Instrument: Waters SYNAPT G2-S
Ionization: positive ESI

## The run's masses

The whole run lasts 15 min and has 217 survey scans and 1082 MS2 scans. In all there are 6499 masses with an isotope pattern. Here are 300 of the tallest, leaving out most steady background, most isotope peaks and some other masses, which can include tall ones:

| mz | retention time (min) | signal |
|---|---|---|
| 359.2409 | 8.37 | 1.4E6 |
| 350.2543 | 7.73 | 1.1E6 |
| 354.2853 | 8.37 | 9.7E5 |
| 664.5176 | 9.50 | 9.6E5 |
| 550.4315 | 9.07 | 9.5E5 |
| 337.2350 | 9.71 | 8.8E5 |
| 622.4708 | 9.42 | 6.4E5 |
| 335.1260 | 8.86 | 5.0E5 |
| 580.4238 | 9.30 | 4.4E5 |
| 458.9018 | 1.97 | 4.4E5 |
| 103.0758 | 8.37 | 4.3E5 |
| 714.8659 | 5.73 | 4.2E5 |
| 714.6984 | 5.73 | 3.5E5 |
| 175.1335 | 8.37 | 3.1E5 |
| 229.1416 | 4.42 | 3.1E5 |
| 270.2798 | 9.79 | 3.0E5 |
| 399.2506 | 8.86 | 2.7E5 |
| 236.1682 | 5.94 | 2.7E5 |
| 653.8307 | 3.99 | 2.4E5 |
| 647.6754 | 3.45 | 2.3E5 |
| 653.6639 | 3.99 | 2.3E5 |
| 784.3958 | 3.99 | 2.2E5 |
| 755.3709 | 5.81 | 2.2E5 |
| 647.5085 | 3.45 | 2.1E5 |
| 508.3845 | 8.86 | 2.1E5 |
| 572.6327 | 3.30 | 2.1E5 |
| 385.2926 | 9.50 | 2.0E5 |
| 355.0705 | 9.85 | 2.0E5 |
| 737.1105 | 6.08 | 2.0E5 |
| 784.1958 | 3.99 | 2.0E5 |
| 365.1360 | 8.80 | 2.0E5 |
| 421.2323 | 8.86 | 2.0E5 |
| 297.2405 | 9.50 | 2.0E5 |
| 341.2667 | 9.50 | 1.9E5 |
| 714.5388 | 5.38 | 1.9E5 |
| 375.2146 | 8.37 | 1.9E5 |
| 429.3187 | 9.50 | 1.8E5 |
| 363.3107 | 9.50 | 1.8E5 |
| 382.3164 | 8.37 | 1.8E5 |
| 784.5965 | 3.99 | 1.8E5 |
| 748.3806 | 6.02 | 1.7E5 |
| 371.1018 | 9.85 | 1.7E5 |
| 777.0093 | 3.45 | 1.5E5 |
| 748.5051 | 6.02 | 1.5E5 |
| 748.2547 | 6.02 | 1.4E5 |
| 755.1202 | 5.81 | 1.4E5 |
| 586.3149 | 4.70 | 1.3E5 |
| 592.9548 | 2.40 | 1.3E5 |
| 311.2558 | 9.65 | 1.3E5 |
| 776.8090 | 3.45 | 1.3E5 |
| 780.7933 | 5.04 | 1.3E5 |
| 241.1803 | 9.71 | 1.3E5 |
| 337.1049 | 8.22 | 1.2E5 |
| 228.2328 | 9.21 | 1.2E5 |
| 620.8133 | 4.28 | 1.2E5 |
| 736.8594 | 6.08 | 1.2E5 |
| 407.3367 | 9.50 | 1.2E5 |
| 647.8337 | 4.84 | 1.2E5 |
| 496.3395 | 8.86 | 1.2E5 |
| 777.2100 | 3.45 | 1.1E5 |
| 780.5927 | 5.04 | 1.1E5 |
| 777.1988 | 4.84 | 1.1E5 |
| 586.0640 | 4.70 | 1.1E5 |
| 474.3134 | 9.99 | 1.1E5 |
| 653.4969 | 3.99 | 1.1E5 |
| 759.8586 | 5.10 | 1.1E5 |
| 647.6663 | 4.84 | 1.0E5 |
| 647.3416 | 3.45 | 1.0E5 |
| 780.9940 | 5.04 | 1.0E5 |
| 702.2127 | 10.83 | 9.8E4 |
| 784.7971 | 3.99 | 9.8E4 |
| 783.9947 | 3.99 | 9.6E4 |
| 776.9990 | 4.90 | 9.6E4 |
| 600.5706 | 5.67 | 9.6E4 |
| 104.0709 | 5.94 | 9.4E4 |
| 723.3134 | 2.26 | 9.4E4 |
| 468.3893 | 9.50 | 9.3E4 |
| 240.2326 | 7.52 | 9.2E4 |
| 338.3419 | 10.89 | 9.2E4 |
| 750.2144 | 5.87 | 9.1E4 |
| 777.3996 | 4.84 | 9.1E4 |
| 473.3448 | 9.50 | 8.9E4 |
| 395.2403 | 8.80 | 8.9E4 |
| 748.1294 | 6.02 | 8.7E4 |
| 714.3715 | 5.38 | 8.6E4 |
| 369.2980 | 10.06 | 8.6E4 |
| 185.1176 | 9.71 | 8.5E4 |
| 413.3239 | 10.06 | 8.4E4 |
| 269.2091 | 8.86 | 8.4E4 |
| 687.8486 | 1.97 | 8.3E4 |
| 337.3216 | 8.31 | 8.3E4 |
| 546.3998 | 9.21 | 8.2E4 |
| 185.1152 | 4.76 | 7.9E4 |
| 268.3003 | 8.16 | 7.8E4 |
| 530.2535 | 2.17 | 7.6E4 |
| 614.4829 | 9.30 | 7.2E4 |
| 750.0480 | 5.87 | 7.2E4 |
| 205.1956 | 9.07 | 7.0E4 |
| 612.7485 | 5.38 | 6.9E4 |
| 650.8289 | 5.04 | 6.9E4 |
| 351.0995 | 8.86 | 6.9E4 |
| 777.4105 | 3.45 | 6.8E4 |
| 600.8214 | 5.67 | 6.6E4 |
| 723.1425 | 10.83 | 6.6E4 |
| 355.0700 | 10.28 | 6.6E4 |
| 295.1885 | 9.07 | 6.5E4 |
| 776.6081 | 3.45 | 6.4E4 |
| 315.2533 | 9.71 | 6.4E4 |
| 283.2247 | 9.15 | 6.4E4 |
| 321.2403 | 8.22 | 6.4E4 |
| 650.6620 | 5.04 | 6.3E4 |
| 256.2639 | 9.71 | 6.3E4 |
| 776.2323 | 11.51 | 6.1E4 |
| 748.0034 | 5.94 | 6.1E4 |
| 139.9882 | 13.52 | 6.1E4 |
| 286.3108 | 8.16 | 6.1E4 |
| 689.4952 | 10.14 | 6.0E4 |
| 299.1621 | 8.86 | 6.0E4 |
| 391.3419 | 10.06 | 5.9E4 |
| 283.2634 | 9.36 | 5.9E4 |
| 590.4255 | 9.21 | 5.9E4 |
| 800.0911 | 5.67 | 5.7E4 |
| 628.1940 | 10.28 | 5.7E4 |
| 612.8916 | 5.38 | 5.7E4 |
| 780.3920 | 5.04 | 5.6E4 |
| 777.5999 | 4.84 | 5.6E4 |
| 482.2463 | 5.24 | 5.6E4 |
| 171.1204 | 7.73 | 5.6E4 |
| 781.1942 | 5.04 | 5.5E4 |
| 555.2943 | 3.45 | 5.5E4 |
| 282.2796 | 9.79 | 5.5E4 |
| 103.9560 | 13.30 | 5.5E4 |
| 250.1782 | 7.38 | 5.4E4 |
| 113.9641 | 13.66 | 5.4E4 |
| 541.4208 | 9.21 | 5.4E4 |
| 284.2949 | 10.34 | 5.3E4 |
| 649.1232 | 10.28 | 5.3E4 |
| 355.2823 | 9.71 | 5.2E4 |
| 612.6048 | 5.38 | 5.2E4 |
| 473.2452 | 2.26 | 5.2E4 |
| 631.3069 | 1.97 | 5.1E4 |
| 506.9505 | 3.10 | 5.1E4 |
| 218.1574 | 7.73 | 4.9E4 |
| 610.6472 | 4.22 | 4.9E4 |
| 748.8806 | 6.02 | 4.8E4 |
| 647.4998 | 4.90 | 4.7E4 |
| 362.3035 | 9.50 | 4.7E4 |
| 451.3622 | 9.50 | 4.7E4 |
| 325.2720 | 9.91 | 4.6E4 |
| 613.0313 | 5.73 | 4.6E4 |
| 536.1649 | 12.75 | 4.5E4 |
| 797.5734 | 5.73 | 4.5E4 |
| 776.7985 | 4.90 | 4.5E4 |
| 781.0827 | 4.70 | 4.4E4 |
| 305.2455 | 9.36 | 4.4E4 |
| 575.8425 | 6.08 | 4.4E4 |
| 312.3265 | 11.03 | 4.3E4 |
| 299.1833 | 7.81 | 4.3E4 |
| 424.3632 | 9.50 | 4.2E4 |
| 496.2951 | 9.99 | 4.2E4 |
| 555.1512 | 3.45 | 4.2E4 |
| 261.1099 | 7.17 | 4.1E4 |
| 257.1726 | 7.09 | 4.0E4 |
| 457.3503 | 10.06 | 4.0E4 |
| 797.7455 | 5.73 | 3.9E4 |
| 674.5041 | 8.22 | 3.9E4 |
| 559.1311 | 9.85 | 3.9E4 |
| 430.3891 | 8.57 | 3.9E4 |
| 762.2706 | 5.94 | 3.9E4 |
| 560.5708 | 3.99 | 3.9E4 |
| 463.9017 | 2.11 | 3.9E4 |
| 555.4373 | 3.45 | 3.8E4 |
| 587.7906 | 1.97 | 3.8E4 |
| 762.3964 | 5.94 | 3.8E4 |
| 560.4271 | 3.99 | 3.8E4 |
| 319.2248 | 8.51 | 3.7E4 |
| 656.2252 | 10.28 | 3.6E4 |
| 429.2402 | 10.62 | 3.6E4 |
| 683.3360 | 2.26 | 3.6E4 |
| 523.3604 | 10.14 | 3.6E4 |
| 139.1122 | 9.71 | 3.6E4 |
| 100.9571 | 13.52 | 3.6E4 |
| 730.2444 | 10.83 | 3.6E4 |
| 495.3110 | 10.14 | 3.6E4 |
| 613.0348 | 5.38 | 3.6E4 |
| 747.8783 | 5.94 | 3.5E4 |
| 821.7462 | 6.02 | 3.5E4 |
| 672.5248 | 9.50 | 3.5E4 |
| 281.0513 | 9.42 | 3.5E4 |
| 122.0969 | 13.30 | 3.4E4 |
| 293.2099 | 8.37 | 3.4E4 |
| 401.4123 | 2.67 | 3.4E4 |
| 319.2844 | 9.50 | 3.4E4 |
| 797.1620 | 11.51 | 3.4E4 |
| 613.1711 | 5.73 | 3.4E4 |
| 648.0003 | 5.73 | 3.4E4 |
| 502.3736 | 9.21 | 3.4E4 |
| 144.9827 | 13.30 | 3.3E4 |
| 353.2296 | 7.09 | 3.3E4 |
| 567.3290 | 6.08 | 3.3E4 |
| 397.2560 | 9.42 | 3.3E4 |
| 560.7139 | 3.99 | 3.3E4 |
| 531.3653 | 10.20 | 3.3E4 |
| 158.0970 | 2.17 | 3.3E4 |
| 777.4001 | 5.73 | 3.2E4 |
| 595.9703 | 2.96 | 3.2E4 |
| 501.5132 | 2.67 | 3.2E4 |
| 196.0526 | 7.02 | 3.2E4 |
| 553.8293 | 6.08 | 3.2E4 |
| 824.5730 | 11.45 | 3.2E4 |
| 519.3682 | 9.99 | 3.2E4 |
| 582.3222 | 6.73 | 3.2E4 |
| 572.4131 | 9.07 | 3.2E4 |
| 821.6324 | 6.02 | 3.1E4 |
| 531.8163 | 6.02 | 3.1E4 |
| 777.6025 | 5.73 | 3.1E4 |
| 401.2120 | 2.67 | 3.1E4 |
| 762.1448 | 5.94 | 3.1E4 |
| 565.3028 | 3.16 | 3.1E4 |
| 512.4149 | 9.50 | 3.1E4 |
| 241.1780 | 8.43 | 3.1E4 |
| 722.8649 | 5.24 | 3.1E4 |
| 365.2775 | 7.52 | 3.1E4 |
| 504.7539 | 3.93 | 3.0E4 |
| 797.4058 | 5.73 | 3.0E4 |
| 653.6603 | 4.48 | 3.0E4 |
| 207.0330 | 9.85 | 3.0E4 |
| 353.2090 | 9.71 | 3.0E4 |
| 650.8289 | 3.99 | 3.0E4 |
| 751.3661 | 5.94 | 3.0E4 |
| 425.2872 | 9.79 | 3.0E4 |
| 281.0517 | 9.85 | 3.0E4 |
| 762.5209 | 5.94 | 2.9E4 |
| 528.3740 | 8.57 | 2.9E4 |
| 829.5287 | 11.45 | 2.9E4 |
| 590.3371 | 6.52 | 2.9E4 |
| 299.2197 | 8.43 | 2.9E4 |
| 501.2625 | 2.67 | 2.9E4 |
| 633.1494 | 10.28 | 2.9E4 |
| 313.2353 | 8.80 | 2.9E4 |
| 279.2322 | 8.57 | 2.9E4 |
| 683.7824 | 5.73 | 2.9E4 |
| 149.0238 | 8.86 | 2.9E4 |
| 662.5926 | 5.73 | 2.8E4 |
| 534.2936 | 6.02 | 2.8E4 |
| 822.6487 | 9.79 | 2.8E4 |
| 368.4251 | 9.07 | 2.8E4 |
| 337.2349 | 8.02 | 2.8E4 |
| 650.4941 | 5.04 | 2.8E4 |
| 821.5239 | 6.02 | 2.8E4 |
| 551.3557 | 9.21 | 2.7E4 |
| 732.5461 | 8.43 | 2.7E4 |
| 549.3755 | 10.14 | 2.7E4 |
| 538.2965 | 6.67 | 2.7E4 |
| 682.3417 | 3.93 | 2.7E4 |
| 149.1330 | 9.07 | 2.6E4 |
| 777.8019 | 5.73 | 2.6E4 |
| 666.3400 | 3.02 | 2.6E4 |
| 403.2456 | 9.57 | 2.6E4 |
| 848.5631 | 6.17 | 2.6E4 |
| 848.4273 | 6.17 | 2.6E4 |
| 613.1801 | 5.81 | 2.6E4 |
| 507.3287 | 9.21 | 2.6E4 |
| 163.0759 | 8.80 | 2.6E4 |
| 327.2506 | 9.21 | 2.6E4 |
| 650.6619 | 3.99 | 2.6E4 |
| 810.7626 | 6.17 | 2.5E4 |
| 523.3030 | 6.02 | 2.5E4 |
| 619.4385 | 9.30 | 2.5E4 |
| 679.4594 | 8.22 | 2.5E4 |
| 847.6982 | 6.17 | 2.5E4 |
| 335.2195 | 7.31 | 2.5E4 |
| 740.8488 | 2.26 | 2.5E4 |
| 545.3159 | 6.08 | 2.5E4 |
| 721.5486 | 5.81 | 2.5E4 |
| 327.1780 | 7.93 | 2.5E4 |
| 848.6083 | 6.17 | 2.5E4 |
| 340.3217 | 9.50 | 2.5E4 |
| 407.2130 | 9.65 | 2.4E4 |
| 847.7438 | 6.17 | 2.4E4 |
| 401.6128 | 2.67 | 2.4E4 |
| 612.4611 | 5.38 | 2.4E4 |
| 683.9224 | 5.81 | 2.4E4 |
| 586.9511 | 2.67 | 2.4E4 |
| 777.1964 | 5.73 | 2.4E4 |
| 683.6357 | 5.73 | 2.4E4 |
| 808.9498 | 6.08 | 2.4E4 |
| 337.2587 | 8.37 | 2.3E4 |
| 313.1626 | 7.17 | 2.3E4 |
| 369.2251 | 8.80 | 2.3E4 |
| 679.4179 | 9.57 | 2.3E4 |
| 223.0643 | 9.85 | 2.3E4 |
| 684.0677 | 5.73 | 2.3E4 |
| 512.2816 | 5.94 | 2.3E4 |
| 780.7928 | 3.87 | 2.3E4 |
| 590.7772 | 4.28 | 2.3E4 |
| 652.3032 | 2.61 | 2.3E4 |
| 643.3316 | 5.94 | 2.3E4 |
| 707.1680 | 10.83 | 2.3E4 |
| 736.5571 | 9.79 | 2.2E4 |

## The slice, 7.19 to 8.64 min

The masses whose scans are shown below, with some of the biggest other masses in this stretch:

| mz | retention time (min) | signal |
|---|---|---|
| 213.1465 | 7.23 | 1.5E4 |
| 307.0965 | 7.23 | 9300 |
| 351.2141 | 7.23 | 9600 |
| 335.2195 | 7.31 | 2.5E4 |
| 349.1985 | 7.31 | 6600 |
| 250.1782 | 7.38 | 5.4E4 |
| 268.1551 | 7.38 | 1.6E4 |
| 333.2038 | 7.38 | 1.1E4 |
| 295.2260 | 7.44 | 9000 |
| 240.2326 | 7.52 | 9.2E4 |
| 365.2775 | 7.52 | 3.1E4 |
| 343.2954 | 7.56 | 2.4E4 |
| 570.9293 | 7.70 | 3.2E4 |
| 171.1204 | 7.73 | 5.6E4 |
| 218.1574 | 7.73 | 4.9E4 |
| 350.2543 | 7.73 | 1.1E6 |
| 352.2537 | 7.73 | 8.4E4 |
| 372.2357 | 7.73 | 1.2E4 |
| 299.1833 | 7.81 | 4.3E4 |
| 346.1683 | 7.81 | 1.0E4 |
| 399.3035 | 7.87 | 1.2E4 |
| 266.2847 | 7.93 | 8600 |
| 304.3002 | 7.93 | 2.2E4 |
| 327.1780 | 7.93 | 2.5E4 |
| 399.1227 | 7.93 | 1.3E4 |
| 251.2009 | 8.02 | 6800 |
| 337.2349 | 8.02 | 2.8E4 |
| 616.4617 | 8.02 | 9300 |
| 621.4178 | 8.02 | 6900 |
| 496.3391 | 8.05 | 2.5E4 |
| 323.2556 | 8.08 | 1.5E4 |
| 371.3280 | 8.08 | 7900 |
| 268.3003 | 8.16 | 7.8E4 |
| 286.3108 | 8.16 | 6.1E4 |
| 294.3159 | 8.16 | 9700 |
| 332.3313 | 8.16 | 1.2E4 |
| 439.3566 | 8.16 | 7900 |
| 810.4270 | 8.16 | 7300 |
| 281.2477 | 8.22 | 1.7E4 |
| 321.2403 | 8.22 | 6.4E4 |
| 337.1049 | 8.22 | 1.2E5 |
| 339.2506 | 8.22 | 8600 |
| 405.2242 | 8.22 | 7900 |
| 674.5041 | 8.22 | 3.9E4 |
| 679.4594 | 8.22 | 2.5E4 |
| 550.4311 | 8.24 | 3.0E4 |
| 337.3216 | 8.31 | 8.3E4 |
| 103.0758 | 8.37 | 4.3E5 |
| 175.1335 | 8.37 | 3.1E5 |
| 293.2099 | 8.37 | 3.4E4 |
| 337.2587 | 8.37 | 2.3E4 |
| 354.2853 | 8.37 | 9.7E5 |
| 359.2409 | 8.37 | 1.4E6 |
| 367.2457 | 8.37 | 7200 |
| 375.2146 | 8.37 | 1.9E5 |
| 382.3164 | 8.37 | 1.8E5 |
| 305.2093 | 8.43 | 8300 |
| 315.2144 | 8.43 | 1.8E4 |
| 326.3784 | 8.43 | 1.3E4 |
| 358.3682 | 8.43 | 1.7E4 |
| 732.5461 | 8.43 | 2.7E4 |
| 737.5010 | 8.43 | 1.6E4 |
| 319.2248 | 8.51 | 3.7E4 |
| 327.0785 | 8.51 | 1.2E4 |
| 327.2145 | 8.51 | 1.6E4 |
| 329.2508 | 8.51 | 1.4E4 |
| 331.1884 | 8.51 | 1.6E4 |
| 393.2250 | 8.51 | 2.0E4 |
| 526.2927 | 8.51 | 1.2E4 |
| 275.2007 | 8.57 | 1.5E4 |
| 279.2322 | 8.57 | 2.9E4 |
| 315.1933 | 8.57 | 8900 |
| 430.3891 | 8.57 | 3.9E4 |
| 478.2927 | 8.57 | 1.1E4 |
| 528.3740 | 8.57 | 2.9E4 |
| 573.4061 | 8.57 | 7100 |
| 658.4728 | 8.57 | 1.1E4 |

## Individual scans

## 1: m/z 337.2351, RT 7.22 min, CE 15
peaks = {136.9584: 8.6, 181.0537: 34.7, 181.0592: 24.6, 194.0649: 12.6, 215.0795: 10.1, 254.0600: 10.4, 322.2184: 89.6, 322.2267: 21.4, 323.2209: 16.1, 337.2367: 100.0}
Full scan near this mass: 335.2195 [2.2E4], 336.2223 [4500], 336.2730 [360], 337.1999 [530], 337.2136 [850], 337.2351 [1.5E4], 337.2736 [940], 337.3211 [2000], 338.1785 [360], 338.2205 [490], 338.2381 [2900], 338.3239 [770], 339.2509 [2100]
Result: No confident match or formula.

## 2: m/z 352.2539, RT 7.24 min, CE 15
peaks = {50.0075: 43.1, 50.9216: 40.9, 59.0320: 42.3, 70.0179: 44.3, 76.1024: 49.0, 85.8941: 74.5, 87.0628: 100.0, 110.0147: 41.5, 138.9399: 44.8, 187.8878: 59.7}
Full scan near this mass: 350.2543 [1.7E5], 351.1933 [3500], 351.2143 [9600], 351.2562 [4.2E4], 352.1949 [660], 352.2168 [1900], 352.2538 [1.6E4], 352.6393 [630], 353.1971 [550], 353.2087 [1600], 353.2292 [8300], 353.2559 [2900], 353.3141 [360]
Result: Unknown.

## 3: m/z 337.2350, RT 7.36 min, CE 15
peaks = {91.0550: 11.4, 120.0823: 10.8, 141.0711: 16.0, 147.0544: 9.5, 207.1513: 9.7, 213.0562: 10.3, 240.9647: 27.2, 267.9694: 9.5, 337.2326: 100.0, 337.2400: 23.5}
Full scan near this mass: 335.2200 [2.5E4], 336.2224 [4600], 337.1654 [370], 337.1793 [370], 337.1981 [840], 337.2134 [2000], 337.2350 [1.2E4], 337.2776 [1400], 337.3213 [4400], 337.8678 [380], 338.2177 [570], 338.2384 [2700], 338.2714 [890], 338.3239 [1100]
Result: No annotation. The spectrum may be mixed.

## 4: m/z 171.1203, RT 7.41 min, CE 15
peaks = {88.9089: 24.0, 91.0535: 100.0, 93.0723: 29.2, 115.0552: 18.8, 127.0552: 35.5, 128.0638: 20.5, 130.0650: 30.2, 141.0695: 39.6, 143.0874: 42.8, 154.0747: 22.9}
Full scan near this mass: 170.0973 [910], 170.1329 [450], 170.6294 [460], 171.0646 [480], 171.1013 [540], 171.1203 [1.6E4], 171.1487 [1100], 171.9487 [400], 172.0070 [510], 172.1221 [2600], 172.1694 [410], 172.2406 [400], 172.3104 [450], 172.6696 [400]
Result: Ion formula probably C10H19S+. Some main peaks are unassigned, so the spectrum may be mixed.

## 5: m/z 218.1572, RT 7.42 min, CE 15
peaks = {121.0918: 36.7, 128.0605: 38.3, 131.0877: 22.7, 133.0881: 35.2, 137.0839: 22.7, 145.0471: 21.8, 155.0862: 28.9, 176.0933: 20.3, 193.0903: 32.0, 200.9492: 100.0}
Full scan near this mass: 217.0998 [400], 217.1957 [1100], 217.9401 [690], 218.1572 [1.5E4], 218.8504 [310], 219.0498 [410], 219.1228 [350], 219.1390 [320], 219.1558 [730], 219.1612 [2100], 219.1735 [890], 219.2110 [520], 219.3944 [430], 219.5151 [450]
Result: Unknown.

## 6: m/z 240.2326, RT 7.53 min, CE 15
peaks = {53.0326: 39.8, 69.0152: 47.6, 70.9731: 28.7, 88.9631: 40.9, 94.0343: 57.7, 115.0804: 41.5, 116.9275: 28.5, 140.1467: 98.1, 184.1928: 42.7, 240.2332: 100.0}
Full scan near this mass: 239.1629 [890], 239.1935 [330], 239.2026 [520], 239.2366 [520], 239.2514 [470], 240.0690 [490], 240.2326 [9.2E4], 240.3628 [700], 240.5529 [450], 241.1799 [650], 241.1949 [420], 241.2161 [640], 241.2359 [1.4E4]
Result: Ion formula probably C15H30NO+. May be an in-source fragment. Some main peaks are unassigned, so the spectrum may be mixed.

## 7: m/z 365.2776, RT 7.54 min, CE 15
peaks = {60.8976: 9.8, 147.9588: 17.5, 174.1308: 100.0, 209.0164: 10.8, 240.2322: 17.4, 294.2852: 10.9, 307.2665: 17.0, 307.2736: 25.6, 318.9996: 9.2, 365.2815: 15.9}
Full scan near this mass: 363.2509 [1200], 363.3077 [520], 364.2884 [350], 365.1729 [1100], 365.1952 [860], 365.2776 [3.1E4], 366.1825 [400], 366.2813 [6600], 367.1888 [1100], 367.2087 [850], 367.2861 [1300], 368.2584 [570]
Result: Composition C19H38N2NaO3+; not identified further. A better scan would help confirm this. Some main peaks are unassigned, so the spectrum may be mixed.

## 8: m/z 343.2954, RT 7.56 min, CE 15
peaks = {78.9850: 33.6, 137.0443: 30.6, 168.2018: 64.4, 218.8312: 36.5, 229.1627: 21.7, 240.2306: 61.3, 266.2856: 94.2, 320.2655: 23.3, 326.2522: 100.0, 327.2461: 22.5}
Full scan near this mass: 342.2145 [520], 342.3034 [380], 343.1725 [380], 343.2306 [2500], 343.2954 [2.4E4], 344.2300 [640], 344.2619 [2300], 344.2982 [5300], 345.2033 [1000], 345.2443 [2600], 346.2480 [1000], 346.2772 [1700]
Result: Composition C19H39N2O3+; not identified further. A better scan would help confirm this. Some main peaks are unassigned, so the spectrum may be mixed.

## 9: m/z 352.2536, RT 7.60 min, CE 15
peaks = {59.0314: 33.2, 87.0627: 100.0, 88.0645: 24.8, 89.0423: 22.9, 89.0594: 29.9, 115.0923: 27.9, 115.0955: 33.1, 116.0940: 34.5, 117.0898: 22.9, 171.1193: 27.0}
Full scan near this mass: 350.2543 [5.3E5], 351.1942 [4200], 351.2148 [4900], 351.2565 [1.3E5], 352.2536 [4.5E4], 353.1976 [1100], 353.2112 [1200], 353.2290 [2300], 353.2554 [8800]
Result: No annotation.

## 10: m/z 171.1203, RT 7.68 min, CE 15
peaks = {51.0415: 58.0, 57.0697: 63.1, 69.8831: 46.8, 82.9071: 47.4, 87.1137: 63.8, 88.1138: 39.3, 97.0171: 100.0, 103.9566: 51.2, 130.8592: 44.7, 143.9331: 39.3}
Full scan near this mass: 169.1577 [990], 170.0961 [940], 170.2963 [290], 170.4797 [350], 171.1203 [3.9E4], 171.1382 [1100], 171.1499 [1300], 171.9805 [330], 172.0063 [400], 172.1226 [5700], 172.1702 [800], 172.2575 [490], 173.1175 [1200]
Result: No confident match or formula.

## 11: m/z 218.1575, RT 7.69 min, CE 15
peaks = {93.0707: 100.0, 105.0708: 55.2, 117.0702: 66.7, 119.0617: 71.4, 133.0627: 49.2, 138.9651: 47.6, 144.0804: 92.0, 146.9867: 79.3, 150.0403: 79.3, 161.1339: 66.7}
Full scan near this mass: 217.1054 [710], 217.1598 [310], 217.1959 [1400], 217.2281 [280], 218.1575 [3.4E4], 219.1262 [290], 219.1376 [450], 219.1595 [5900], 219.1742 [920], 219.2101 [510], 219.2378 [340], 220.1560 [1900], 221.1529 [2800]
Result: No annotation.

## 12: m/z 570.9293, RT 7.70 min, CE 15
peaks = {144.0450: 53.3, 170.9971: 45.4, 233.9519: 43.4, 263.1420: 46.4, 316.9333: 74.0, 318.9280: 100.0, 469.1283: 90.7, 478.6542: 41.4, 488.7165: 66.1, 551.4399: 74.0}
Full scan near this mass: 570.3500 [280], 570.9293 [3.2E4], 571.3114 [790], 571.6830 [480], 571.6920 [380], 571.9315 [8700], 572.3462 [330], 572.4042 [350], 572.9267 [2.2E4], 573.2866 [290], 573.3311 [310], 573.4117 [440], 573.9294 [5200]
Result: Reads as inorganic or metal-containing ion. A better scan would help confirm this.

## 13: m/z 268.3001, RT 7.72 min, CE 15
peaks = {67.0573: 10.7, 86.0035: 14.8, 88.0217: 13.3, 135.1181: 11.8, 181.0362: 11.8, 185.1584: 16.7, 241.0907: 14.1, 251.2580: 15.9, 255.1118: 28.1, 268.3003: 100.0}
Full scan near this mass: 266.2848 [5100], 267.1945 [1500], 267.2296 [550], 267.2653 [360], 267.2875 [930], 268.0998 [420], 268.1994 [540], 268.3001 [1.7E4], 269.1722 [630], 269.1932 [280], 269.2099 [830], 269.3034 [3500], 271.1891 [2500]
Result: Unknown.

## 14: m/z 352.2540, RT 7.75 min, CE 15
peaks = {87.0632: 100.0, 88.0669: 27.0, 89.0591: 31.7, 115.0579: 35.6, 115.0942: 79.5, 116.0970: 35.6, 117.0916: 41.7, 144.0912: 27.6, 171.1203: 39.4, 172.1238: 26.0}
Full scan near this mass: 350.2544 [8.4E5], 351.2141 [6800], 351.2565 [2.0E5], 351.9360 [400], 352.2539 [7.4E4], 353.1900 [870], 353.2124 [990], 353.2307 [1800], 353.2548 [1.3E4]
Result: No confident match or formula.

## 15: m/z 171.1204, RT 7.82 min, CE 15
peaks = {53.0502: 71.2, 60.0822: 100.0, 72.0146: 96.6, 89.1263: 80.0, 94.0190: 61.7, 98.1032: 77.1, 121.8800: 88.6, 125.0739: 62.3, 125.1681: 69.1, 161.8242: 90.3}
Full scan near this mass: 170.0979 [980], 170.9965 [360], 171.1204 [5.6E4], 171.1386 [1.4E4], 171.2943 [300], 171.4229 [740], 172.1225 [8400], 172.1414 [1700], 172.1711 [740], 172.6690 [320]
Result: Unknown.

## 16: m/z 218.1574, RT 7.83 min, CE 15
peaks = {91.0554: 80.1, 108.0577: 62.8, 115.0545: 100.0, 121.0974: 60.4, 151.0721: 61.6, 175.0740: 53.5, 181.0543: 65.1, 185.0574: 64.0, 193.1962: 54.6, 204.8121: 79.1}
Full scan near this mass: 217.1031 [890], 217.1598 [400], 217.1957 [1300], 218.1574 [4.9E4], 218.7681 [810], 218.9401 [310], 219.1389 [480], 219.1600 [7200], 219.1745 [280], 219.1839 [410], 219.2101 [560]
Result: Not annotated.

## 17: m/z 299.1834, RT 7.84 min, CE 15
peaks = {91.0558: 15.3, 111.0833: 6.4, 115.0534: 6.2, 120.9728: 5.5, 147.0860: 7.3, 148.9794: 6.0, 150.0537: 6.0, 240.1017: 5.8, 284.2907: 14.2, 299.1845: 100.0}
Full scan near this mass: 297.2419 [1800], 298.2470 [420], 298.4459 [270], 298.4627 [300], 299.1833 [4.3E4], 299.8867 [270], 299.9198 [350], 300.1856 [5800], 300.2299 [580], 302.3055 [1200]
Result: No annotation.

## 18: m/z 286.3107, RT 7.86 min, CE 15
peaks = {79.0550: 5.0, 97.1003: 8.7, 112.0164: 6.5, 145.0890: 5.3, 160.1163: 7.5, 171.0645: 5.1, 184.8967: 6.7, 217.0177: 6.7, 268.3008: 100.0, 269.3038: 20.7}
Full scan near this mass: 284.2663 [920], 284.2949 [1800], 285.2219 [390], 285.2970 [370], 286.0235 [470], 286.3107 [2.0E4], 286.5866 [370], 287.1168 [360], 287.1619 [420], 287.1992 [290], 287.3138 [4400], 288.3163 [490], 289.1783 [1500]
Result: Likely the lipid SPB 18:0;O (C18H39NO, [M+H]+).
Peak assignments: 268.3008: C18H38N+ (loss of H2O) | 97.1003: C7H13+

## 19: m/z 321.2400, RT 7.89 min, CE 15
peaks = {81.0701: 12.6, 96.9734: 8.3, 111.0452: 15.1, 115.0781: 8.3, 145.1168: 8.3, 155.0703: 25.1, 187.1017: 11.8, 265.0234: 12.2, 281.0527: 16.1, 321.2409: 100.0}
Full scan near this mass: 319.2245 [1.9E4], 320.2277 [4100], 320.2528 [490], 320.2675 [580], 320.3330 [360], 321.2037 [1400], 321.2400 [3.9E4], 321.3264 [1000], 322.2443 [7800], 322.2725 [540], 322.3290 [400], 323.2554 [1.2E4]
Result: No annotation.

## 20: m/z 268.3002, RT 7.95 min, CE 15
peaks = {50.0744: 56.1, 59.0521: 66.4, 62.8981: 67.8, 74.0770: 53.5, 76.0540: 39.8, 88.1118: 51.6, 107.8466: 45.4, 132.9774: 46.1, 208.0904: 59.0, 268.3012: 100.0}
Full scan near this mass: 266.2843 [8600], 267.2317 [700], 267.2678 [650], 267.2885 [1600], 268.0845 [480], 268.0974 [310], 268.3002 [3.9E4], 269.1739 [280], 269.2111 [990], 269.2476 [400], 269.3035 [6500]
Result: Appears at about the same time as scan 18, whose fragments include this mass, so it may be a piece formed before the scan. From this scan alone: Ion formula probably C18H38N+. Another ion of the same compound would help confirm this. Some main peaks are unassigned, so the spectrum may be mixed.

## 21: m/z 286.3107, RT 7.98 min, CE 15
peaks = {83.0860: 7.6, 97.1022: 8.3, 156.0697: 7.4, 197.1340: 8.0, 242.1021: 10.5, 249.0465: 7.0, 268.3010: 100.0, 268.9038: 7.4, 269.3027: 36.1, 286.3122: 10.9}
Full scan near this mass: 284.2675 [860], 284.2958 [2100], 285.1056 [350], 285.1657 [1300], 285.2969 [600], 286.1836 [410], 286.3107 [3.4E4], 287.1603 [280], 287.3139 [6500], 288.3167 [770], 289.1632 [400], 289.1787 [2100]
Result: Likely the lipid SPB 18:0;O (C18H39NO, [M+H]+).
Peak assignments: 286.3122: precursor | 268.3010: C18H38N+ (loss of H2O) | 97.1022: C7H13+ | 83.0860: C6H11+

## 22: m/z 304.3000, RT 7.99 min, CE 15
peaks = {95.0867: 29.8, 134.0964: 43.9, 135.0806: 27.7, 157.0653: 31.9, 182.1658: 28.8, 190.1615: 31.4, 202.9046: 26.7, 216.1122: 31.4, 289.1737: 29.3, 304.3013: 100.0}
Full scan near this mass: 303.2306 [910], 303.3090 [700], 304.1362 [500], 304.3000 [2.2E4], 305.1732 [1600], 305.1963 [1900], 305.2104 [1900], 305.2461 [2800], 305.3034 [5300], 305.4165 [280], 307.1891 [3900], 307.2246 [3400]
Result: Ion formula probably C21H38N+. A better scan would help confirm this. Some main peaks are unassigned, so the spectrum may be mixed.

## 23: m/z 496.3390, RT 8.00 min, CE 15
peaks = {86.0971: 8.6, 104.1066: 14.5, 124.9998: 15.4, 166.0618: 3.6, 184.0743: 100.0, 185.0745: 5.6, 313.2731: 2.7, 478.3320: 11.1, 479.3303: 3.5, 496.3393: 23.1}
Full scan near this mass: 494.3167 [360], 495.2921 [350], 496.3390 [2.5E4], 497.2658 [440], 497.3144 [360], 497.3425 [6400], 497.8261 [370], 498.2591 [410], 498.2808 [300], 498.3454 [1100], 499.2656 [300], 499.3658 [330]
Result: lysophosphatidylcholine; LPC 16:0; C24H50NO7P; [M+H]+. The spectrum gives chain length, not branching or attachment site.
Peak assignments: 496.3393: precursor | 478.3320: C24H49NO6P+ (loss of H2O) | 184.0743: C5H15NO4P+ | 124.9998: C2H6O4P+ | 104.1066: C5H14NO+ | 86.0971: C5H12N+

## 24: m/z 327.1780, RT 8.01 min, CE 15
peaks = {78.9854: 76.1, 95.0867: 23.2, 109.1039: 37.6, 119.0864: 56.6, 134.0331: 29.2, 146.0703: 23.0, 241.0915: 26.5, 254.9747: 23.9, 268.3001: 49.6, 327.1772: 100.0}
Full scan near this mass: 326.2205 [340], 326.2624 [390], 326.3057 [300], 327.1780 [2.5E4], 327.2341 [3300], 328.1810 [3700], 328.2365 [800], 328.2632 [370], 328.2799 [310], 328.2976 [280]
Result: No annotation.

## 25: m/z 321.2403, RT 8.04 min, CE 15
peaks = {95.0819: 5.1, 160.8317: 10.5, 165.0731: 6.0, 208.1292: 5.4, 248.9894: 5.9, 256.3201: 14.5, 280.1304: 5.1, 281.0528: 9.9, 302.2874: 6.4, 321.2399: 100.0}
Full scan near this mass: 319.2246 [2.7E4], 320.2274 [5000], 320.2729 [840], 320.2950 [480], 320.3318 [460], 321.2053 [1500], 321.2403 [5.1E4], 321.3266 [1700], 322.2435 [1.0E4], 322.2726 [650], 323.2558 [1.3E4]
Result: Not annotated.

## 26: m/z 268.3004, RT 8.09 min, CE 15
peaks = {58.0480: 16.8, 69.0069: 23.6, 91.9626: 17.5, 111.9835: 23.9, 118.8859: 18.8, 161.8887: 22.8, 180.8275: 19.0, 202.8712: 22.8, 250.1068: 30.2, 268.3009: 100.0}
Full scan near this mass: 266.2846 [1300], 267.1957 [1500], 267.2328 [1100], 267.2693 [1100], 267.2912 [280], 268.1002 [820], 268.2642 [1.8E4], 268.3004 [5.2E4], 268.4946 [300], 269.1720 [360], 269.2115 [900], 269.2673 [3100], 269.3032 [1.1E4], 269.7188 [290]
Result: This mass peaks at the same time as that of scan 18, which has this ion among its fragments, so it may be a piece formed before the scan. Going by this scan only: Ion formula probably C18H38N+. Another ion of the same compound would help confirm this. Some main peaks are unassigned, so the spectrum may be mixed.

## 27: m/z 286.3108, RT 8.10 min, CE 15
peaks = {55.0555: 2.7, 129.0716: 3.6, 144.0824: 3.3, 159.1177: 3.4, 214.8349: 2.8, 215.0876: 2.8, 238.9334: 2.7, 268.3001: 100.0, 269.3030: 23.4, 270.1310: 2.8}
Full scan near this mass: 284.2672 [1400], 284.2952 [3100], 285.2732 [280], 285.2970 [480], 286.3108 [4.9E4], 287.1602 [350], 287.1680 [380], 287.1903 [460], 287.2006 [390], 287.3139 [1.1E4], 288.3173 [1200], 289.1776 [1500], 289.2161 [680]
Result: Tentatively the lipid SPB 18:0;O (C18H39NO, [M+H]+).
Peak assignments: 268.3001: C18H38N+ (loss of H2O)

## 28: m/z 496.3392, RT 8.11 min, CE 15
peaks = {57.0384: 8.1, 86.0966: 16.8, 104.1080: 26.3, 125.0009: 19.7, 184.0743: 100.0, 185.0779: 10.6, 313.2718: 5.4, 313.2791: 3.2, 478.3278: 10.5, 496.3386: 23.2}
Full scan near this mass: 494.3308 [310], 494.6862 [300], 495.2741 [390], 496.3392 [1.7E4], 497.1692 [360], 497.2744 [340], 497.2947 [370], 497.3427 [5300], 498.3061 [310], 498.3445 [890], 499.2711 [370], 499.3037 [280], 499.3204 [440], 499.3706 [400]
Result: lysophosphatidylcholine; LPC 16:0; C24H50NO7P; [M+H]+. Branching and the place of the chain on the backbone are not determined.
Peak assignments: 496.3386: precursor | 478.3278: C24H49NO6P+ (loss of H2O) | 184.0743: C5H15NO4P+ | 125.0009: C2H6O4P+ | 104.1080: C5H14NO+ | 86.0966: C5H12N+

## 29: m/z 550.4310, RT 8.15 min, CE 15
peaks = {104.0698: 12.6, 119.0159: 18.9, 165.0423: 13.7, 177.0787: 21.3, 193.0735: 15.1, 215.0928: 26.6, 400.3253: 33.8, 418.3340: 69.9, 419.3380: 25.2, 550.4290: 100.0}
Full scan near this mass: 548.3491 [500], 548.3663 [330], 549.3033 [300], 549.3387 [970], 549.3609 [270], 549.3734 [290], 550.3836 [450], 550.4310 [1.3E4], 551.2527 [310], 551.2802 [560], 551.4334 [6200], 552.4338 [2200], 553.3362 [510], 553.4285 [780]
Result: Unassigned.

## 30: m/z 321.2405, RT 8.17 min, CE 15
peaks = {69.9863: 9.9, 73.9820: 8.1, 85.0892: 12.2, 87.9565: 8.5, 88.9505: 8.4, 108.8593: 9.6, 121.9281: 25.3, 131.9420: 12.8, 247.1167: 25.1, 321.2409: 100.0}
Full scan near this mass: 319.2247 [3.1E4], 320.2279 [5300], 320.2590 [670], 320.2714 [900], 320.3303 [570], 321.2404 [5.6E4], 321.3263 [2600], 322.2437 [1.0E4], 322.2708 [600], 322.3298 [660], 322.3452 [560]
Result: No annotation.

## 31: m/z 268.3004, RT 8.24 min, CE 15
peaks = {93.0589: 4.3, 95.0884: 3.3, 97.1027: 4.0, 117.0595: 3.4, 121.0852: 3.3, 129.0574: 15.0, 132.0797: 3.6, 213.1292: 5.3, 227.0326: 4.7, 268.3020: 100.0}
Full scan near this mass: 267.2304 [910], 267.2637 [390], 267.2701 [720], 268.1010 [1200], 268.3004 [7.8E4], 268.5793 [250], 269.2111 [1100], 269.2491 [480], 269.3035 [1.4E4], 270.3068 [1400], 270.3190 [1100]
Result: This mass peaks at the same time as that of scan 18, which has this ion among its fragments, so it may be a piece broken off in the ion source. Going by this scan only: No annotation.

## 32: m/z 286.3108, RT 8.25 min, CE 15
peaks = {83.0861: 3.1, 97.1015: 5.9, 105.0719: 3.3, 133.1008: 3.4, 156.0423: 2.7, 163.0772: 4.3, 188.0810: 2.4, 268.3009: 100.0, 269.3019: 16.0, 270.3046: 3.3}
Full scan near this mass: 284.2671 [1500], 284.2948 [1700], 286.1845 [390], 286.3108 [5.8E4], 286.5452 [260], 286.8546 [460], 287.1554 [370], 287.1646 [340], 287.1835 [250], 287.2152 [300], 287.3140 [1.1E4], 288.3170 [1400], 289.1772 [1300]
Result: Tentatively the lipid SPB 18:0;O (C18H39NO, [M+H]+). A better scan would help confirm this.
Peak assignments: 268.3009: C18H38N+ (loss of H2O) | 97.1015: C7H13+

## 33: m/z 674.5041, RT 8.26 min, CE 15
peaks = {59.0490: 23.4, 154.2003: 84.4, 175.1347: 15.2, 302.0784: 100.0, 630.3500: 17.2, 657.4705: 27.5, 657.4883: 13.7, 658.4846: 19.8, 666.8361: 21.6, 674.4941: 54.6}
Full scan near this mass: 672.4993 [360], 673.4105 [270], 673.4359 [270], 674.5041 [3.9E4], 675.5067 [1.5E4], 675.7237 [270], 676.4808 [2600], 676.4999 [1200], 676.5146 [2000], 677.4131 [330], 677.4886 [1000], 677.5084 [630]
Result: Not annotated.

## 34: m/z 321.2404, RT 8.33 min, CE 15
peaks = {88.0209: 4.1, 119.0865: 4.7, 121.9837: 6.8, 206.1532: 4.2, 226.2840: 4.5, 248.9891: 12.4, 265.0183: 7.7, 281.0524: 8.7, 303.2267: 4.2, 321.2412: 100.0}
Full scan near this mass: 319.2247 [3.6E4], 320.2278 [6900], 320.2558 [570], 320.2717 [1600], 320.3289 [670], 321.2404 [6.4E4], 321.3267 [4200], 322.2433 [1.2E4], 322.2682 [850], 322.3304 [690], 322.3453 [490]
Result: Ion formula probably C20H33O3+. This spectrum alone may not be enough to confirm it.

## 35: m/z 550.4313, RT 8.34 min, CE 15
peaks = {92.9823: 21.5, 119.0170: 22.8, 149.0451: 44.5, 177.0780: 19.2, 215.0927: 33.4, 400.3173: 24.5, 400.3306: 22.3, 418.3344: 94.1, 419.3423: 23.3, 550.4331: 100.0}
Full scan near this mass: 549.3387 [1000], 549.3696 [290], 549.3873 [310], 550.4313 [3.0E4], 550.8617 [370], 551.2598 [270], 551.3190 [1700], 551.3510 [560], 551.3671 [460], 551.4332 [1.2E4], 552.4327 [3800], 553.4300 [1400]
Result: Unassigned.

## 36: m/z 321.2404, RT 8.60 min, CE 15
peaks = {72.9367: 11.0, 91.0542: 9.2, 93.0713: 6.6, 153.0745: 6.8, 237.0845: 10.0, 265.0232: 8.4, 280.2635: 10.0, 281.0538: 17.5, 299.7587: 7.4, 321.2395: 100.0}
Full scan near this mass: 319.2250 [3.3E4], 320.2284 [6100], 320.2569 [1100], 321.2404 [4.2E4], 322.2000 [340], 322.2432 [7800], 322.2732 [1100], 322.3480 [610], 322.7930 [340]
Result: Unassigned.

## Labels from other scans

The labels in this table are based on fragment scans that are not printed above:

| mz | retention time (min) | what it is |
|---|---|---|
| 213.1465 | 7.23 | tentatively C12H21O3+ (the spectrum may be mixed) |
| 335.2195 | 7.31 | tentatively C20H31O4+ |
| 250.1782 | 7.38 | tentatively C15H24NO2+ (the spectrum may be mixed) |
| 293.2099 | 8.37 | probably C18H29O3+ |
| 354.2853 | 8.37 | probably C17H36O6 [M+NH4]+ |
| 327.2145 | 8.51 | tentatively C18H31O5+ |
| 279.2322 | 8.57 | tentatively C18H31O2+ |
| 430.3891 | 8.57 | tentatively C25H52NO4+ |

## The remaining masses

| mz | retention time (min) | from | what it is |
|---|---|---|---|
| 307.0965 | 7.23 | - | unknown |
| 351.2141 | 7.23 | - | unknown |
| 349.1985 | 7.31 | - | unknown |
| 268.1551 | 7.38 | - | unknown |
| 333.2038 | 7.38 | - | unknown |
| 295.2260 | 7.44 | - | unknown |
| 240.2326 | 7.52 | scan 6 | tentatively C15H30NO+ (the spectrum may be mixed) |
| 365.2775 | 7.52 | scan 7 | probably C19H38N2NaO3+ (the spectrum may be mixed) |
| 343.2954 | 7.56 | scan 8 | probably C19H39N2O3+ (the spectrum may be mixed) |
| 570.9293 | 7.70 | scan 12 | probably an inorganic or metal-containing ion |
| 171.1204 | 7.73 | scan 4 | tentatively C10H19S+ (the spectrum may be mixed) |
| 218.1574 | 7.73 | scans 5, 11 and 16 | unknown |
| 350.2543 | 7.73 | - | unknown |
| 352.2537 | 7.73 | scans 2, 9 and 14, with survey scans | probably an isotope peak of 350.2543 |
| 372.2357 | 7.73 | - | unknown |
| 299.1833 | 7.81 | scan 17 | unknown |
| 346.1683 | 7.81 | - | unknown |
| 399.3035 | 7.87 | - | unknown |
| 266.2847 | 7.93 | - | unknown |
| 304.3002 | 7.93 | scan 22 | tentatively C21H38N+ (the spectrum may be mixed) |
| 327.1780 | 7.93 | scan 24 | unknown |
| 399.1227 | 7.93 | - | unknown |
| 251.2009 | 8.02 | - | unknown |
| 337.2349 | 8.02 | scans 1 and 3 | unknown |
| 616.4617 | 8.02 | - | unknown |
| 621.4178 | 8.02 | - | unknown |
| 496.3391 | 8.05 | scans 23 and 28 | LPC 16:0, C24H50NO7P [M+H]+ |
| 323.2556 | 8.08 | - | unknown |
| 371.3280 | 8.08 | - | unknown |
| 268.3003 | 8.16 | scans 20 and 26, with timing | C18H38N+, probably an in-source fragment of the molecule that gives 286.3108 (likely SPB 18:0;O) |
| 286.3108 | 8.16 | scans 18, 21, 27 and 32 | likely SPB 18:0;O, C18H39NO [M+H]+ |
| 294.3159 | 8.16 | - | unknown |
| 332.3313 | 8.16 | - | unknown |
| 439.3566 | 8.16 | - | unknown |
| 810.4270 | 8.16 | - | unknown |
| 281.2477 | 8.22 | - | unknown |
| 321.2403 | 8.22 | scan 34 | tentatively C20H33O3+ |
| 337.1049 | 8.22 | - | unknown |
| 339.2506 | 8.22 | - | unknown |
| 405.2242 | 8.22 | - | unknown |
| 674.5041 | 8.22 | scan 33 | unknown |
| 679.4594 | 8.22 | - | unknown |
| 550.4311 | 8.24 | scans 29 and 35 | unknown |
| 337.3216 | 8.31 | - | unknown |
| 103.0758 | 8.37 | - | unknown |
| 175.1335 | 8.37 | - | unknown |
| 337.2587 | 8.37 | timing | probably [M+H]+ of the molecule that gives 354.2853 (C17H36O6) |
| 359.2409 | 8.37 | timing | probably [M+Na]+ of the molecule that gives 354.2853 (C17H36O6) |
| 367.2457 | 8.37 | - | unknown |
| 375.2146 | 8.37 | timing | probably [M+K]+ of the molecule that gives 354.2853 (C17H36O6) |
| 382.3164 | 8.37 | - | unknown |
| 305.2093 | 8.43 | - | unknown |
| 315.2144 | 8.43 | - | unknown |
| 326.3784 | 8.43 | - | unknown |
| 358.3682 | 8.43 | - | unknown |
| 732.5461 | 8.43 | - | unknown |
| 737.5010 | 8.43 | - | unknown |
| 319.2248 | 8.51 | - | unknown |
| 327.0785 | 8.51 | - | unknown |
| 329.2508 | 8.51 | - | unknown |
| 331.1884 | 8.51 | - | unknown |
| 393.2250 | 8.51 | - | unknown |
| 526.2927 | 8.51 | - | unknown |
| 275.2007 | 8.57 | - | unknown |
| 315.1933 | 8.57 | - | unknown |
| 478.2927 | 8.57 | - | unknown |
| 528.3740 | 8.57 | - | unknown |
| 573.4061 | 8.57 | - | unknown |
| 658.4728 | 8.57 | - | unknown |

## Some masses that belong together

- At 8.16 min, 2 masses probably come from one molecule, likely SPB 18:0;O (C18H39NO): 286.3108 [M+H]+ and 268.3003 fragment.
- At 8.37 min, 4 masses probably come from one molecule, C17H36O6: 354.2853 [M+NH4]+, 337.2587 [M+H]+, 359.2409 [M+Na]+ and 375.2146 [M+K]+.